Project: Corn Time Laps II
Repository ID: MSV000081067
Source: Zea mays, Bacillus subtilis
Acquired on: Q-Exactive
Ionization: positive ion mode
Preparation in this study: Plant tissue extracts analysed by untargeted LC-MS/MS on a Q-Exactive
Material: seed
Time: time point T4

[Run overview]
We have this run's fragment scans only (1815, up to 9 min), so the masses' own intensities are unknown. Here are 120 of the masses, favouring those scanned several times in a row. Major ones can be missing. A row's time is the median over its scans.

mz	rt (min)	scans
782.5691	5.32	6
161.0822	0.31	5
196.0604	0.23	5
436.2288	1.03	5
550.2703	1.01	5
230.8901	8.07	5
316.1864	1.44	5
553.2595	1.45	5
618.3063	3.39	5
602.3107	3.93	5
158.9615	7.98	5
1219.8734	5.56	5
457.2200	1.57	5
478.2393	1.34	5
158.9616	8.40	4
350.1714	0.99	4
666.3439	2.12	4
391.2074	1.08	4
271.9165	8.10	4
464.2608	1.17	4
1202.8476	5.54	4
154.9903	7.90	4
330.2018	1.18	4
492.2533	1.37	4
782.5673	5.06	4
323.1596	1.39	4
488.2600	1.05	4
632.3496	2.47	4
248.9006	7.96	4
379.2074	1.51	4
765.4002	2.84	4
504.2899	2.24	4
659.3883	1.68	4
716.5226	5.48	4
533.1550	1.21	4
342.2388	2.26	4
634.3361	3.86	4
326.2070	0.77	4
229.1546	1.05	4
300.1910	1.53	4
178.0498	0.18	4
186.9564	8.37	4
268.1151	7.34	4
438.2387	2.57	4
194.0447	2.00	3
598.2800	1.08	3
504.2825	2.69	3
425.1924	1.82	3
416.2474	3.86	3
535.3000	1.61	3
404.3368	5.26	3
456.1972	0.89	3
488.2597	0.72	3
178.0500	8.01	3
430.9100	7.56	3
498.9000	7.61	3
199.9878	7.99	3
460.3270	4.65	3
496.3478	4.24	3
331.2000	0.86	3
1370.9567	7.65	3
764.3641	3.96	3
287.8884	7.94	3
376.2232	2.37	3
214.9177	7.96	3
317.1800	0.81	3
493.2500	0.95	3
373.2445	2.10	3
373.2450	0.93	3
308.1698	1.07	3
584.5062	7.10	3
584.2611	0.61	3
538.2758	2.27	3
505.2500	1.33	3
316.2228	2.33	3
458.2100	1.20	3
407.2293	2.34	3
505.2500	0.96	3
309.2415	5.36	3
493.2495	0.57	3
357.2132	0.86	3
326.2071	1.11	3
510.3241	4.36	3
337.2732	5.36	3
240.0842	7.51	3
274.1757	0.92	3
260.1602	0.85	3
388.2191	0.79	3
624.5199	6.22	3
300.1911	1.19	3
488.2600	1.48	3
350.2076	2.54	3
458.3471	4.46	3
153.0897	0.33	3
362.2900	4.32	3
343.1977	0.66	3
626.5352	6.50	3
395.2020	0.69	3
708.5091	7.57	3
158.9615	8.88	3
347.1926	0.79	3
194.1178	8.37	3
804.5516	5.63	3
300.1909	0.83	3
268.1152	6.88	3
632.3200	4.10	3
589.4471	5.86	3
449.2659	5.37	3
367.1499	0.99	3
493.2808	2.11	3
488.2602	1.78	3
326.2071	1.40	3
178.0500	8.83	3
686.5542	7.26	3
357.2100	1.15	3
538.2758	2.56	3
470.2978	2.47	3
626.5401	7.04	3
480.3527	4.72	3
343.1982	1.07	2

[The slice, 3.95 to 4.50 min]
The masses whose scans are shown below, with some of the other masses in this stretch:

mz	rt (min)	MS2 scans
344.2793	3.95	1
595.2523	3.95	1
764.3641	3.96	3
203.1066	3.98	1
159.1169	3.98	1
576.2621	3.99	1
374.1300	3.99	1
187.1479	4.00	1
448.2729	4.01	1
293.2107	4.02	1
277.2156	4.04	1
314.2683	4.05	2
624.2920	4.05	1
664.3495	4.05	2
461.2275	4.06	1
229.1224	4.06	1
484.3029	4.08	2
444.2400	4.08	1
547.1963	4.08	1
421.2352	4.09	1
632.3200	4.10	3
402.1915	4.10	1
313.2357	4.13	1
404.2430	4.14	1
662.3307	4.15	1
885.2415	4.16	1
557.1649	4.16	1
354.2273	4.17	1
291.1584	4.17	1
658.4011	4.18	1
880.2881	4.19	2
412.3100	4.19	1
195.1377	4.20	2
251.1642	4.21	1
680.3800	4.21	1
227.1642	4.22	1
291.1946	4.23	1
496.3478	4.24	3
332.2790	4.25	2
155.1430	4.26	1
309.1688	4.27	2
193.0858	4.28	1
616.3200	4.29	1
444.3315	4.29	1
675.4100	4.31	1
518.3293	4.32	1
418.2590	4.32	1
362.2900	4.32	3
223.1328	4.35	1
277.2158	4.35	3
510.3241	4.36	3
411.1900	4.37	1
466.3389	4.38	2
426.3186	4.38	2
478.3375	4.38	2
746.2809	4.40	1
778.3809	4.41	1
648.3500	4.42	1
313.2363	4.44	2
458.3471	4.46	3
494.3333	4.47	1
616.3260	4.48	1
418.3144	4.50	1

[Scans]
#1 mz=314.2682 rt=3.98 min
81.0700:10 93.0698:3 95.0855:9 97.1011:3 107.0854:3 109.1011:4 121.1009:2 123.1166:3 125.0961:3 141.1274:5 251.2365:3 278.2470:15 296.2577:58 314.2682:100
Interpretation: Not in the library, but it fragments like FA 18:2;O offset by +17.0265 = +H3N. That gives C18H36NO3+. The link is tentative.
Peak assignments:
m/z 81.0700 C6H9+
m/z 93.0698 C7H9+
m/z 95.0855 C7H11+
m/z 97.1011 C7H13+
m/z 107.0854 C8H11+
m/z 109.1011 C8H13+
m/z 121.1009 C9H13+
m/z 123.1166 C9H15+
m/z 251.2365 C17H31O+ (loss of CH5NO2)
m/z 278.2470 C18H32NO+ (loss of 2 H2O)
m/z 296.2577 C18H34NO2+ (loss of H2O)
m/z 314.2682 C18H36NO3+ precursor

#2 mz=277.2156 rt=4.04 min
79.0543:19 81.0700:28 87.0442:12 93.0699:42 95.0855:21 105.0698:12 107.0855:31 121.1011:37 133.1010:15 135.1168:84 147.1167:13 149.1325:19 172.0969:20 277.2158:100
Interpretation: Composition C18H29O2+; not identified further. (p = 1.00).
Peak assignments:
m/z 79.0543 C6H7+
m/z 81.0700 C6H9+
m/z 87.0442 C4H7O2+
m/z 93.0699 C7H9+
m/z 95.0855 C7H11+
m/z 105.0698 C8H9+
m/z 107.0855 C8H11+
m/z 121.1011 C9H13+
m/z 133.1010 C10H13+
m/z 135.1168 C10H15+
m/z 147.1167 C11H15+
m/z 149.1325 C11H17+
m/z 277.2158 C18H29O2+ precursor

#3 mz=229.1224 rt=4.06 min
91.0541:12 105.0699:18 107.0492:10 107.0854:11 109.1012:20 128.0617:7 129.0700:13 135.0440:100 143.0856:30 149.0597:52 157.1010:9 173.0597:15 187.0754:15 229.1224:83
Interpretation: Composition C15H17O2+; not identified further. (p = 0.99).
Peak assignments:
m/z 91.0541 C7H7+
m/z 105.0699 C8H9+
m/z 107.0492 C7H7O+
m/z 107.0854 C8H11+
m/z 109.1012 C8H13+
m/z 129.0700 C10H9+
m/z 135.0440 C8H7O2+ (loss of C7H10)
m/z 143.0856 C11H11+ (loss of C4H6O2)
m/z 149.0597 C9H9O2+ (loss of C6H8)
m/z 157.1010 C12H13+ (loss of C3H4O2)
m/z 173.0597 C11H9O2+ (loss of C4H8)
m/z 187.0754 C12H11O2+ (loss of C3H6)
m/z 229.1224 C15H17O2+ precursor

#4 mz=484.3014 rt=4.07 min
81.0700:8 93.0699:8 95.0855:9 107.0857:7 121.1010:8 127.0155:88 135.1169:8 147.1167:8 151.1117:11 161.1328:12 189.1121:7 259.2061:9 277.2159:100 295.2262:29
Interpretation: By mass alone: 161.1328 C12H17+, 151.1117 C10H15O+, 147.1167 C11H15+, 135.1169 C10H15+, 121.1010 C9H13+, 107.0857 C8H11+, 95.0855 C7H11+, 93.0699 C7H9+, 81.0700 C6H9+.

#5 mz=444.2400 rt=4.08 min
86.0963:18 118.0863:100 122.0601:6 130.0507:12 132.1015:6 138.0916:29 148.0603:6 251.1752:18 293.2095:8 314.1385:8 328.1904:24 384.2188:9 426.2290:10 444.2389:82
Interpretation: By mass alone: 138.0916 C8H12NO+, 130.0507 C5H8NO3+, 122.0601 C7H8NO+, 118.0863 C5H12NO2+, 86.0963 C5H12N+.

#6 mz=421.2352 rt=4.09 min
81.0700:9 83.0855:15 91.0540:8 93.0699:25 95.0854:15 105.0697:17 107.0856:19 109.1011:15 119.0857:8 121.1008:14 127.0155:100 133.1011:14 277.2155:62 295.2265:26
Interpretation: By mass alone: 133.1011 C10H13+, 121.1008 C9H13+, 119.0857 C9H11+, 109.1011 C8H13+, 107.0856 C8H11+, 105.0697 C8H9+, 95.0854 C7H11+, 93.0699 C7H9+, 91.0540 C7H7+, 83.0855 C6H11+, 81.0700 C6H9+. Candidate ion formulas, none certain: C20H38O7P+, score 0.35.

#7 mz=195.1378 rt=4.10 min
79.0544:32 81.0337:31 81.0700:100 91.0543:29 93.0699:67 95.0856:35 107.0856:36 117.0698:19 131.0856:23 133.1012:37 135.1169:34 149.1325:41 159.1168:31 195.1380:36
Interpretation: Composition C12H19O2+; not identified further. (p = 1.00).
Peak assignments:
m/z 79.0544 C6H7+
m/z 81.0337 C5H5O+
m/z 81.0700 C6H9+
m/z 91.0543 C7H7+
m/z 93.0699 C7H9+
m/z 95.0856 C7H11+
m/z 107.0856 C8H11+ (loss of C4H8O2)
m/z 117.0698 C9H9+
m/z 131.0856 C10H11+
m/z 133.1012 C10H13+ (loss of C2H6O2)
m/z 135.1169 C10H15+ (loss of C2H4O2)
m/z 149.1325 C11H17+ (loss of CH2O2)
m/z 159.1168 C12H15+ (loss of 2 H2O)
m/z 195.1380 C12H19O2+ precursor

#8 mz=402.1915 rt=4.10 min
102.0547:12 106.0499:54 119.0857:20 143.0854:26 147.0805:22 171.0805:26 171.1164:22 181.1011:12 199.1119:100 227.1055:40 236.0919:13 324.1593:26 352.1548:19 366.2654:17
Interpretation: C22H28NO6+; most likely C22H27NO6 as [M+H]+. No structure assigned. (p = 0.83).
Ranked candidates for C22H27NO6 [M+H]+:
Lucilactaene, CC=C(C=C(C)C=CC=CC=C(C)C(=O)C1C(O)=NC2(O)CCOC12)C(=O)OC (38%)
CC=C(C=C(C)C=CC=CC=C(C)C(=O)C12OC1C(CCO)NC2=O)C(=O)OC (5%)
something else (57%)
Peak assignments:
m/z 102.0547 C4H8NO2+
m/z 106.0499 C3H8NO3+
m/z 119.0857 C9H11+
m/z 143.0854 C11H11+
m/z 147.0805 C10H11O+
m/z 171.0805 C12H11O+
m/z 171.1164 C13H15+
m/z 181.1011 C14H13+
m/z 199.1119 C14H15O+
m/z 227.1055 C15H15O2+
m/z 236.0919 C12H14NO4+
m/z 324.1593 C20H22NO3+ (loss of C2H6O3)
m/z 352.1548 C21H22NO4+

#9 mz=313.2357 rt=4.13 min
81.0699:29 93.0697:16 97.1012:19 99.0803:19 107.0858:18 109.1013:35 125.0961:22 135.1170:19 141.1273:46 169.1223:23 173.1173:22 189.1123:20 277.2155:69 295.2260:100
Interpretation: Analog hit: FA 18:2;O | [M+H]+ | delta +15.9949 | +O. So [M+H]+ of C18H32O4. The formula is firmer than the structure.
Peak assignments:
m/z 81.0699 C6H9+
m/z 93.0697 C7H9+
m/z 97.1012 C7H13+
m/z 99.0803 C6H11O+
m/z 107.0858 C8H11+
m/z 109.1013 C8H13+
m/z 125.0961 C8H13O+
m/z 135.1170 C10H15+
m/z 169.1223 C10H17O2+
m/z 277.2155 C18H29O2+ (loss of 2 H2O)
m/z 295.2260 C18H31O3+ (loss of H2O)

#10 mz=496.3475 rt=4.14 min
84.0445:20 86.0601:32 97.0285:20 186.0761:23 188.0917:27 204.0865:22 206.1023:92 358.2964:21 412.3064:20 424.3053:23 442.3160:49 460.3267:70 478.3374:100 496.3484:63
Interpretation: C24H50NO9+; most likely C24H49NO9 as [M+H]+. No structure assigned. (p = 0.81).
Peak assignments:
m/z 84.0445 C4H6NO+
m/z 86.0601 C4H8NO+
m/z 97.0285 C5H5O2+
m/z 186.0761 C8H12NO4+
m/z 188.0917 C8H14NO4+
m/z 204.0865 C8H14NO5+
m/z 206.1023 C8H16NO5+
m/z 358.2964 C20H40NO4+
m/z 412.3064 C23H42NO5+
m/z 424.3053 C24H42NO5+
m/z 442.3160 C24H44NO6+ (loss of 3 H2O)
m/z 460.3267 C24H46NO7+ (loss of 2 H2O)
m/z 478.3374 C24H48NO8+ (loss of H2O)
m/z 496.3484 C24H50NO9+ precursor

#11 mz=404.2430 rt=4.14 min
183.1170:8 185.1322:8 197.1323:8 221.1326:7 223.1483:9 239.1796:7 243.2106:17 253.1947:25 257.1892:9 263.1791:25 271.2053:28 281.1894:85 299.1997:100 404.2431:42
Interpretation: Composition C23H34NO5+; not identified further. (p = 0.96).
Peak assignments:
m/z 183.1170 C14H15+
m/z 185.1322 C14H17+
m/z 197.1323 C15H17+
m/z 221.1326 C17H17+
m/z 223.1483 C17H19+
m/z 239.1796 C18H23+
m/z 243.2106 C18H27+
m/z 253.1947 C19H25+
m/z 257.1892 C18H25O+
m/z 263.1791 C20H23+
m/z 271.2053 C19H27O+
m/z 281.1894 C20H25O+
m/z 299.1997 C20H27O2+
m/z 404.2431 C23H34NO5+ precursor

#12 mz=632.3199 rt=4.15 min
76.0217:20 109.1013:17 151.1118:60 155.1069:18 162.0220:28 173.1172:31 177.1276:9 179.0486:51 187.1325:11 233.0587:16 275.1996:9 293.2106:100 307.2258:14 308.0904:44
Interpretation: Composition C29H50N3O10S+; not identified further. (p = 0.96). Class: Carboxylic acids and derivatives.
Peak assignments:
m/z 76.0217 C2H6NS+
m/z 109.1013 C8H13+
m/z 151.1118 C10H15O+
m/z 155.1069 C9H15O2+
m/z 162.0220 C5H8NO3S+
m/z 173.1172 C9H17O3+
m/z 177.1276 C12H17O+
m/z 187.1325 C10H19O3+
m/z 275.1996 C18H27O2+
m/z 293.2106 C18H29O3+
m/z 307.2258 C19H31O3+

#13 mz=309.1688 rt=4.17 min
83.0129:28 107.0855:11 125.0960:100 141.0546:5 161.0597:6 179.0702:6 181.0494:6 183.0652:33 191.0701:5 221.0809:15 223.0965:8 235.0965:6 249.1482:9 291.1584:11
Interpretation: Composition C17H25O5+; not identified further. (p = 0.97).
Peak assignments:
m/z 83.0129 C4H3O2+
m/z 107.0855 C8H11+
m/z 125.0960 C8H13O+
m/z 141.0546 C7H9O3+
m/z 161.0597 C10H9O2+
m/z 179.0702 C10H11O3+
m/z 181.0494 C9H9O4+
m/z 183.0652 C9H11O4+
m/z 191.0701 C11H11O3+
m/z 221.0809 C12H13O4+ (loss of C5H12O)
m/z 223.0965 C12H15O4+ (loss of C5H10O)
m/z 235.0965 C13H15O4+ (loss of C4H10O)
m/z 249.1482 C15H21O3+ (loss of C2H4O2)
m/z 291.1584 C17H23O4+ (loss of H2O)

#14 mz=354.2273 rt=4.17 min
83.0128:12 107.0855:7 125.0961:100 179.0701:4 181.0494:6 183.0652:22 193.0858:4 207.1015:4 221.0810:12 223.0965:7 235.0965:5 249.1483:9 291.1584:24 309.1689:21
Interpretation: Ion formula probably C19H32NO5+. (p = 0.83).
Peak assignments:
m/z 83.0128 C4H3O2+
m/z 107.0855 C8H11+
m/z 125.0961 C8H13O+
m/z 181.0494 C9H9O4+
m/z 183.0652 C9H11O4+
m/z 207.1015 C12H15O3+
m/z 223.0965 C12H15O4+
m/z 249.1483 C15H21O3+
m/z 291.1584 C17H23O4+
m/z 309.1689 C17H25O5+ (loss of C2H7N)

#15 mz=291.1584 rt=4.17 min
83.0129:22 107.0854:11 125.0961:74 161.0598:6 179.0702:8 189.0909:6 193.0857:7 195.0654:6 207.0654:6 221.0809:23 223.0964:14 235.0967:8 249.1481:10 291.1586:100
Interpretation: Composition C17H23O4+; not identified further. (p = 0.99).
Peak assignments:
m/z 83.0129 C4H3O2+
m/z 107.0854 C8H11+
m/z 125.0961 C8H13O+
m/z 161.0598 C10H9O2+
m/z 179.0702 C10H11O3+
m/z 189.0909 C12H13O2+
m/z 193.0857 C11H13O3+ (loss of C6H10O)
m/z 195.0654 C10H11O4+ (loss of C7H12)
m/z 207.0654 C11H11O4+ (loss of C6H12)
m/z 221.0809 C12H13O4+ (loss of C5H10)
m/z 223.0964 C12H15O4+ (loss of C5H8)
m/z 235.0967 C13H15O4+ (loss of C4H8)
m/z 249.1481 C15H21O3+ (loss of C2H2O)
m/z 291.1586 C17H23O4+ precursor

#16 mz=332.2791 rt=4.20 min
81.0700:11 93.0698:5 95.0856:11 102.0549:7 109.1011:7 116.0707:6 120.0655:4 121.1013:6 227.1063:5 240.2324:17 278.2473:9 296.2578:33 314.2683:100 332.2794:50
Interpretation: C18H38NO4+; most likely C18H37NO4 as [M+H]+. No structure assigned. (p = 0.89).
Peak assignments:
m/z 81.0700 C6H9+
m/z 93.0698 C7H9+
m/z 95.0856 C7H11+
m/z 102.0549 C4H8NO2+
m/z 109.1011 C8H13+
m/z 116.0707 C5H10NO2+
m/z 120.0655 C4H10NO3+
m/z 121.1013 C9H13+
m/z 240.2324 C15H30NO+ (loss of C3H8O3)
m/z 278.2473 C18H32NO+ (loss of 3 H2O)
m/z 296.2578 C18H34NO2+ (loss of 2 H2O)
m/z 314.2683 C18H36NO3+ (loss of H2O)
m/z 332.2794 C18H38NO4+ precursor

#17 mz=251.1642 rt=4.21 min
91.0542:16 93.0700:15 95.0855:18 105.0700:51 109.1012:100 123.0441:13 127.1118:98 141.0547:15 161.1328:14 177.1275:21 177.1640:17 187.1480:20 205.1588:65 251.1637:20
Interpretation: Composition C15H23O3+; not identified further. (p = 1.00).
Peak assignments:
m/z 91.0542 C7H7+
m/z 93.0700 C7H9+
m/z 95.0855 C7H11+
m/z 105.0700 C8H9+
m/z 109.1012 C8H13+
m/z 123.0441 C7H7O2+
m/z 127.1118 C8H15O+
m/z 141.0547 C7H9O3+
m/z 161.1328 C12H17+ (loss of C3H6O3)
m/z 177.1275 C12H17O+ (loss of C3H6O2)
m/z 177.1640 C13H21+ (loss of C2H2O3)
m/z 187.1480 C14H19+ (loss of CH2O2 + H2O)
m/z 205.1588 C14H21O+ (loss of CH2O2)
m/z 251.1637 C15H23O3+ precursor

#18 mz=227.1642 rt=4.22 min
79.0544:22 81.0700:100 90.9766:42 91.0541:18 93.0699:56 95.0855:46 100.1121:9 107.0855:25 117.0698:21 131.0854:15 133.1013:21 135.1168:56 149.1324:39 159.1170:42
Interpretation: Composition C13H23O3+; not identified further. (p = 1.00).
Peak assignments:
m/z 79.0544 C6H7+
m/z 81.0700 C6H9+
m/z 91.0541 C7H7+
m/z 93.0699 C7H9+
m/z 95.0855 C7H11+
m/z 107.0855 C8H11+
m/z 117.0698 C9H9+
m/z 131.0854 C10H11+
m/z 133.1013 C10H13+
m/z 135.1168 C10H15+ (loss of C3H8O3)
m/z 149.1324 C11H17+ (loss of C2H6O3)
m/z 159.1170 C12H15+

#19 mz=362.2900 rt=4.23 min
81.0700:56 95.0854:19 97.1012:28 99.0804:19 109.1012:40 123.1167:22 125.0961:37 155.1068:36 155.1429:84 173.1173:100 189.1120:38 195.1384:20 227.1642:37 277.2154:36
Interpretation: A weak lead: FA 19:1;O3, C19H36O5, [M+NH4]+. (p = 0.69).
Peak assignments:
m/z 81.0700 C6H9+
m/z 95.0854 C7H11+
m/z 97.1012 C7H13+
m/z 99.0804 C6H11O+
m/z 109.1012 C8H13+
m/z 123.1167 C9H15+
m/z 125.0961 C8H13O+
m/z 155.1068 C9H15O2+
m/z 155.1429 C10H19O+
m/z 173.1173 C9H17O3+
m/z 189.1120 C9H17O4+
m/z 195.1384 C12H19O2+
m/z 277.2154 C18H29O2+

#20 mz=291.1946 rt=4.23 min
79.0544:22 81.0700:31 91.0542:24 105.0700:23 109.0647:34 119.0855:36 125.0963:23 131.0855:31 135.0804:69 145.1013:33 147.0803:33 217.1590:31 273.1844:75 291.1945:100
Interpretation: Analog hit: FA 18:2;O3 | [M+H-2H2O]+ | delta -2.0157 | -H2. Ion formula C18H27O3+. The formula is firmer than the structure.
Peak assignments:
m/z 79.0544 C6H7+
m/z 81.0700 C6H9+
m/z 91.0542 C7H7+
m/z 105.0700 C8H9+
m/z 109.0647 C7H9O+
m/z 119.0855 C9H11+
m/z 125.0963 C8H13O+
m/z 131.0855 C10H11+
m/z 135.0804 C9H11O+
m/z 145.1013 C11H13+
m/z 147.0803 C10H11O+
m/z 273.1844 C18H25O2+ (loss of H2O)
m/z 291.1945 C18H27O3+ precursor

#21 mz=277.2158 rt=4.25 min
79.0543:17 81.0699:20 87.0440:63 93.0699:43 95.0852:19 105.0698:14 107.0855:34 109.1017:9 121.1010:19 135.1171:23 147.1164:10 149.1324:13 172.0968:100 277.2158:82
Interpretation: Composition C18H29O2+; not identified further. (p = 1.00).
Peak assignments:
m/z 79.0543 C6H7+
m/z 81.0699 C6H9+
m/z 87.0440 C4H7O2+
m/z 93.0699 C7H9+
m/z 95.0852 C7H11+
m/z 105.0698 C8H9+
m/z 107.0855 C8H11+
m/z 109.1017 C8H13+
m/z 121.1010 C9H13+
m/z 135.1171 C10H15+
m/z 147.1164 C11H15+
m/z 149.1324 C11H17+
m/z 277.2158 C18H29O2+ precursor

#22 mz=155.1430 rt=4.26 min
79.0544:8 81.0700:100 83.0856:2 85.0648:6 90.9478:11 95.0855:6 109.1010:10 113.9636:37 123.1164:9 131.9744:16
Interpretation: C10H19O+; most likely C10H18O as [M+H]+. No structure assigned. (p = 0.93).
Ranked candidates for C10H18O [M+H]+:
Eucalyptol, CC12CCC(CC1)C(C)(C)O2 (22%)
Fenchol, CC12CCC(C1)C(C)(C)C2O (15%)
Alpha-Terpineol, CC1=CCC(C(C)(C)O)CC1 (8%)
Borneol, CC1(C)C2CCC1(C)C(O)C2 (7%)
something else (48%)
Peak assignments:
m/z 79.0544 C6H7+
m/z 81.0700 C6H9+ (loss of C4H10O)
m/z 85.0648 C5H9O+ (loss of C5H10)
m/z 95.0855 C7H11+ (loss of C3H8O)
m/z 109.1010 C8H13+ (loss of C2H6O)
m/z 123.1164 C9H15+ (loss of CH4O)

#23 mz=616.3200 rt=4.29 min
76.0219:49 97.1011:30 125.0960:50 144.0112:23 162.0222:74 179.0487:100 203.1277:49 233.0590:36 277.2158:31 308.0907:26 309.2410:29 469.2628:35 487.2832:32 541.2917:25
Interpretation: By mass alone: 125.0960 C8H13O+, 97.1011 C7H13+.

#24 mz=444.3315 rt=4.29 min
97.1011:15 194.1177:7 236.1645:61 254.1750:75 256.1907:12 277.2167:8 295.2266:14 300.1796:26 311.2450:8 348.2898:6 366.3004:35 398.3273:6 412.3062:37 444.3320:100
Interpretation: C24H46NO6+; most likely C24H45NO6 as [M+H]+. No structure assigned. (p = 0.74).
Peak assignments:
m/z 97.1011 C7H13+
m/z 194.1177 C11H16NO2+
m/z 236.1645 C14H22NO2+
m/z 254.1750 C14H24NO3+
m/z 256.1907 C14H26NO3+
m/z 295.2266 C18H31O3+
m/z 300.1796 C15H26NO5+
m/z 348.2898 C22H38NO2+
m/z 366.3004 C22H40NO3+ (loss of C2H6O3)
m/z 398.3273 C23H44NO4+ (loss of CH2O2)
m/z 412.3062 C23H42NO5+ (loss of CH4O)
m/z 444.3320 C24H46NO6+ precursor

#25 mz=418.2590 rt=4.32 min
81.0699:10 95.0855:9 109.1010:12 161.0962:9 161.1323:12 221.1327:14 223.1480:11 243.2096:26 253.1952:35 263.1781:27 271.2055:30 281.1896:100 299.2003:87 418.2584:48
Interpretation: Composition C24H36NO5+; not identified further. (p = 0.93).
Peak assignments:
m/z 81.0699 C6H9+
m/z 95.0855 C7H11+
m/z 109.1010 C8H13+
m/z 161.0962 C11H13O+
m/z 161.1323 C12H17+
m/z 221.1327 C17H17+
m/z 223.1480 C17H19+
m/z 243.2096 C18H27+
m/z 253.1952 C19H25+
m/z 271.2055 C19H27O+
m/z 281.1896 C20H25O+
m/z 299.2003 C20H27O2+
m/z 418.2584 C24H36NO5+ precursor

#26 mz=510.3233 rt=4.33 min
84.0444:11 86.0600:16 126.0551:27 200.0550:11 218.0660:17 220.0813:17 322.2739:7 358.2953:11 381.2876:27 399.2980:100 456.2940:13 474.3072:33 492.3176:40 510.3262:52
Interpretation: By mass alone: 126.0551 C6H8NO2+, 86.0600 C4H8NO+, 84.0444 C4H6NO+.

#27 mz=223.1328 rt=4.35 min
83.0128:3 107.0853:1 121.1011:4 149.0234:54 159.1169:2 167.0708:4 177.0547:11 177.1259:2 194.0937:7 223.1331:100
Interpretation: C13H19O3+; most likely C13H18O3 as [M+H]+. No structure assigned.

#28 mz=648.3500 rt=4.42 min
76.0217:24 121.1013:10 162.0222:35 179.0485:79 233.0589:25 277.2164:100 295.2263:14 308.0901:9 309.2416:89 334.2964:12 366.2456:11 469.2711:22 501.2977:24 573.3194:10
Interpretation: Mass differences fit C2H5NO2 to 573.3194. By mass alone: 121.1013 C9H13+. Candidate ion formulas, none certain: C34H54N3O5S2+, score 0.09.

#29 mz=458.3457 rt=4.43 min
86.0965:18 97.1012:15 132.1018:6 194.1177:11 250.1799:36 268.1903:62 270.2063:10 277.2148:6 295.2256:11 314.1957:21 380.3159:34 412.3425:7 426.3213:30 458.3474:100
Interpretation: Mass differences fit CH4O to 426.3213. Candidate ion formulas, none certain: C25H48NO6+, score 0.68. The first would be C25H47NO6 as [M+H]+. Under C25H48NO6+: peaks explained: 426.3213 C24H44NO5+, 412.3425 C24H46NO4+, 380.3159 C23H42NO3+, 314.1957 C16H28NO5+, 295.2256 C18H31O3+, 270.2063 C15H28NO3+, 268.1903 C15H26NO3+, 250.1799 C15H24NO2+, 194.1177 C11H16NO2+, 132.1018 C6H14NO2+, 97.1012 C7H13+, 86.0965 C5H12N+.

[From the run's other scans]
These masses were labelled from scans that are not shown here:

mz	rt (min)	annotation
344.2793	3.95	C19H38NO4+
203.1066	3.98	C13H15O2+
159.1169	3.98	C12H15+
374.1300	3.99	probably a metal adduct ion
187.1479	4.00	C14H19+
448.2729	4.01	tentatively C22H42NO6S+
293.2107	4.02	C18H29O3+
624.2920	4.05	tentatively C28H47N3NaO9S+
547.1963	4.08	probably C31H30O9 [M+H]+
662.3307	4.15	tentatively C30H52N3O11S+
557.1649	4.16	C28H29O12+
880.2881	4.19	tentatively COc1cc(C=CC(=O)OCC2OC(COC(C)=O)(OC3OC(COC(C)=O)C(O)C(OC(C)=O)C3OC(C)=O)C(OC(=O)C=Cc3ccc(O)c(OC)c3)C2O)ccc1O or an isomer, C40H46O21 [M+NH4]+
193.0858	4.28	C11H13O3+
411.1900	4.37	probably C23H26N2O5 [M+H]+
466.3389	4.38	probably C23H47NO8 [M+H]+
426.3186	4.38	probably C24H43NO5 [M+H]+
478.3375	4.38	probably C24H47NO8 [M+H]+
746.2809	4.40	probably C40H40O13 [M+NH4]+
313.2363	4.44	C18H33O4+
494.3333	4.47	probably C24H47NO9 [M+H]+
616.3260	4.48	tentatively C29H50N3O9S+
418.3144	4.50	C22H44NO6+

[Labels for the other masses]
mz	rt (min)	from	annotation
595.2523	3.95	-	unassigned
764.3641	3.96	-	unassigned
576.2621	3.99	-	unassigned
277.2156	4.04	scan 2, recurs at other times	C18H29O2+ (perhaps background, or a peak's tail)
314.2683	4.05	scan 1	C18H36NO3+
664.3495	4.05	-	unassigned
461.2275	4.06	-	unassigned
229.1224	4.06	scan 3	C15H17O2+
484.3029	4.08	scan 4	unassigned
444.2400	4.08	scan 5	unassigned
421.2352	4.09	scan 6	unassigned
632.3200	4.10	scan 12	C29H50N3O10S+
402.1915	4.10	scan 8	probably C22H27NO6 [M+H]+
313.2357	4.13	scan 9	probably C18H32O4 [M+H]+
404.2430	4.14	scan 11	C23H34NO5+
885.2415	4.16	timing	probably [M+Na]+ of the molecule that gives 880.2881 (C40H46O21)
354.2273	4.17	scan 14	tentatively C19H32NO5+
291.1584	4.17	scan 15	C17H23O4+
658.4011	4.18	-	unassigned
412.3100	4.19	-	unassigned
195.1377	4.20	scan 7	C12H19O2+
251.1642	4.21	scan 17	C15H23O3+
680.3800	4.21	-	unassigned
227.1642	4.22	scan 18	C13H23O3+
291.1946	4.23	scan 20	C18H27O3+
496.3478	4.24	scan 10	probably C24H49NO9 [M+H]+
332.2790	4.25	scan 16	probably C18H37NO4 [M+H]+
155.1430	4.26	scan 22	probably C10H18O [M+H]+
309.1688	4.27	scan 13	C17H25O5+
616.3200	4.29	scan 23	unassigned
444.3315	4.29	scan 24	probably C24H45NO6 [M+H]+
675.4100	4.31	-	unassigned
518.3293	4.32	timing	probably [M+Na]+ of the molecule that gives 496.3478 (C24H49NO9)
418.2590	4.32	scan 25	C24H36NO5+
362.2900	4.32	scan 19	tentatively FA 19:1;O3, C19H36O5 [M+NH4]+
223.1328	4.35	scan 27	probably C13H18O3 [M+H]+
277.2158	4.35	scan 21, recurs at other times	C18H29O2+ (perhaps background, or a peak's tail)
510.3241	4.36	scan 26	unassigned
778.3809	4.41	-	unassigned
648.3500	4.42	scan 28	unassigned
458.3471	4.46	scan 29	unassigned

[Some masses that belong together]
- At 4.19 min, 2 masses probably come from one molecule, tentatively COc1cc(C=CC(=O)OCC2OC(COC(C)=O)(OC3OC(COC(C)=O)C(O)C(OC(C)=O)C3OC(C)=O)C(OC(=O)C=Cc3ccc(O)c(OC)c3)C2O)ccc1O or an isomer (C40H46O21): 880.2881 [M+NH4]+ and 885.2415 [M+Na]+.
- At 4.24 min, 2 masses probably come from one molecule, C24H49NO9: 496.3478 [M+H]+ and 518.3293 [M+Na]+.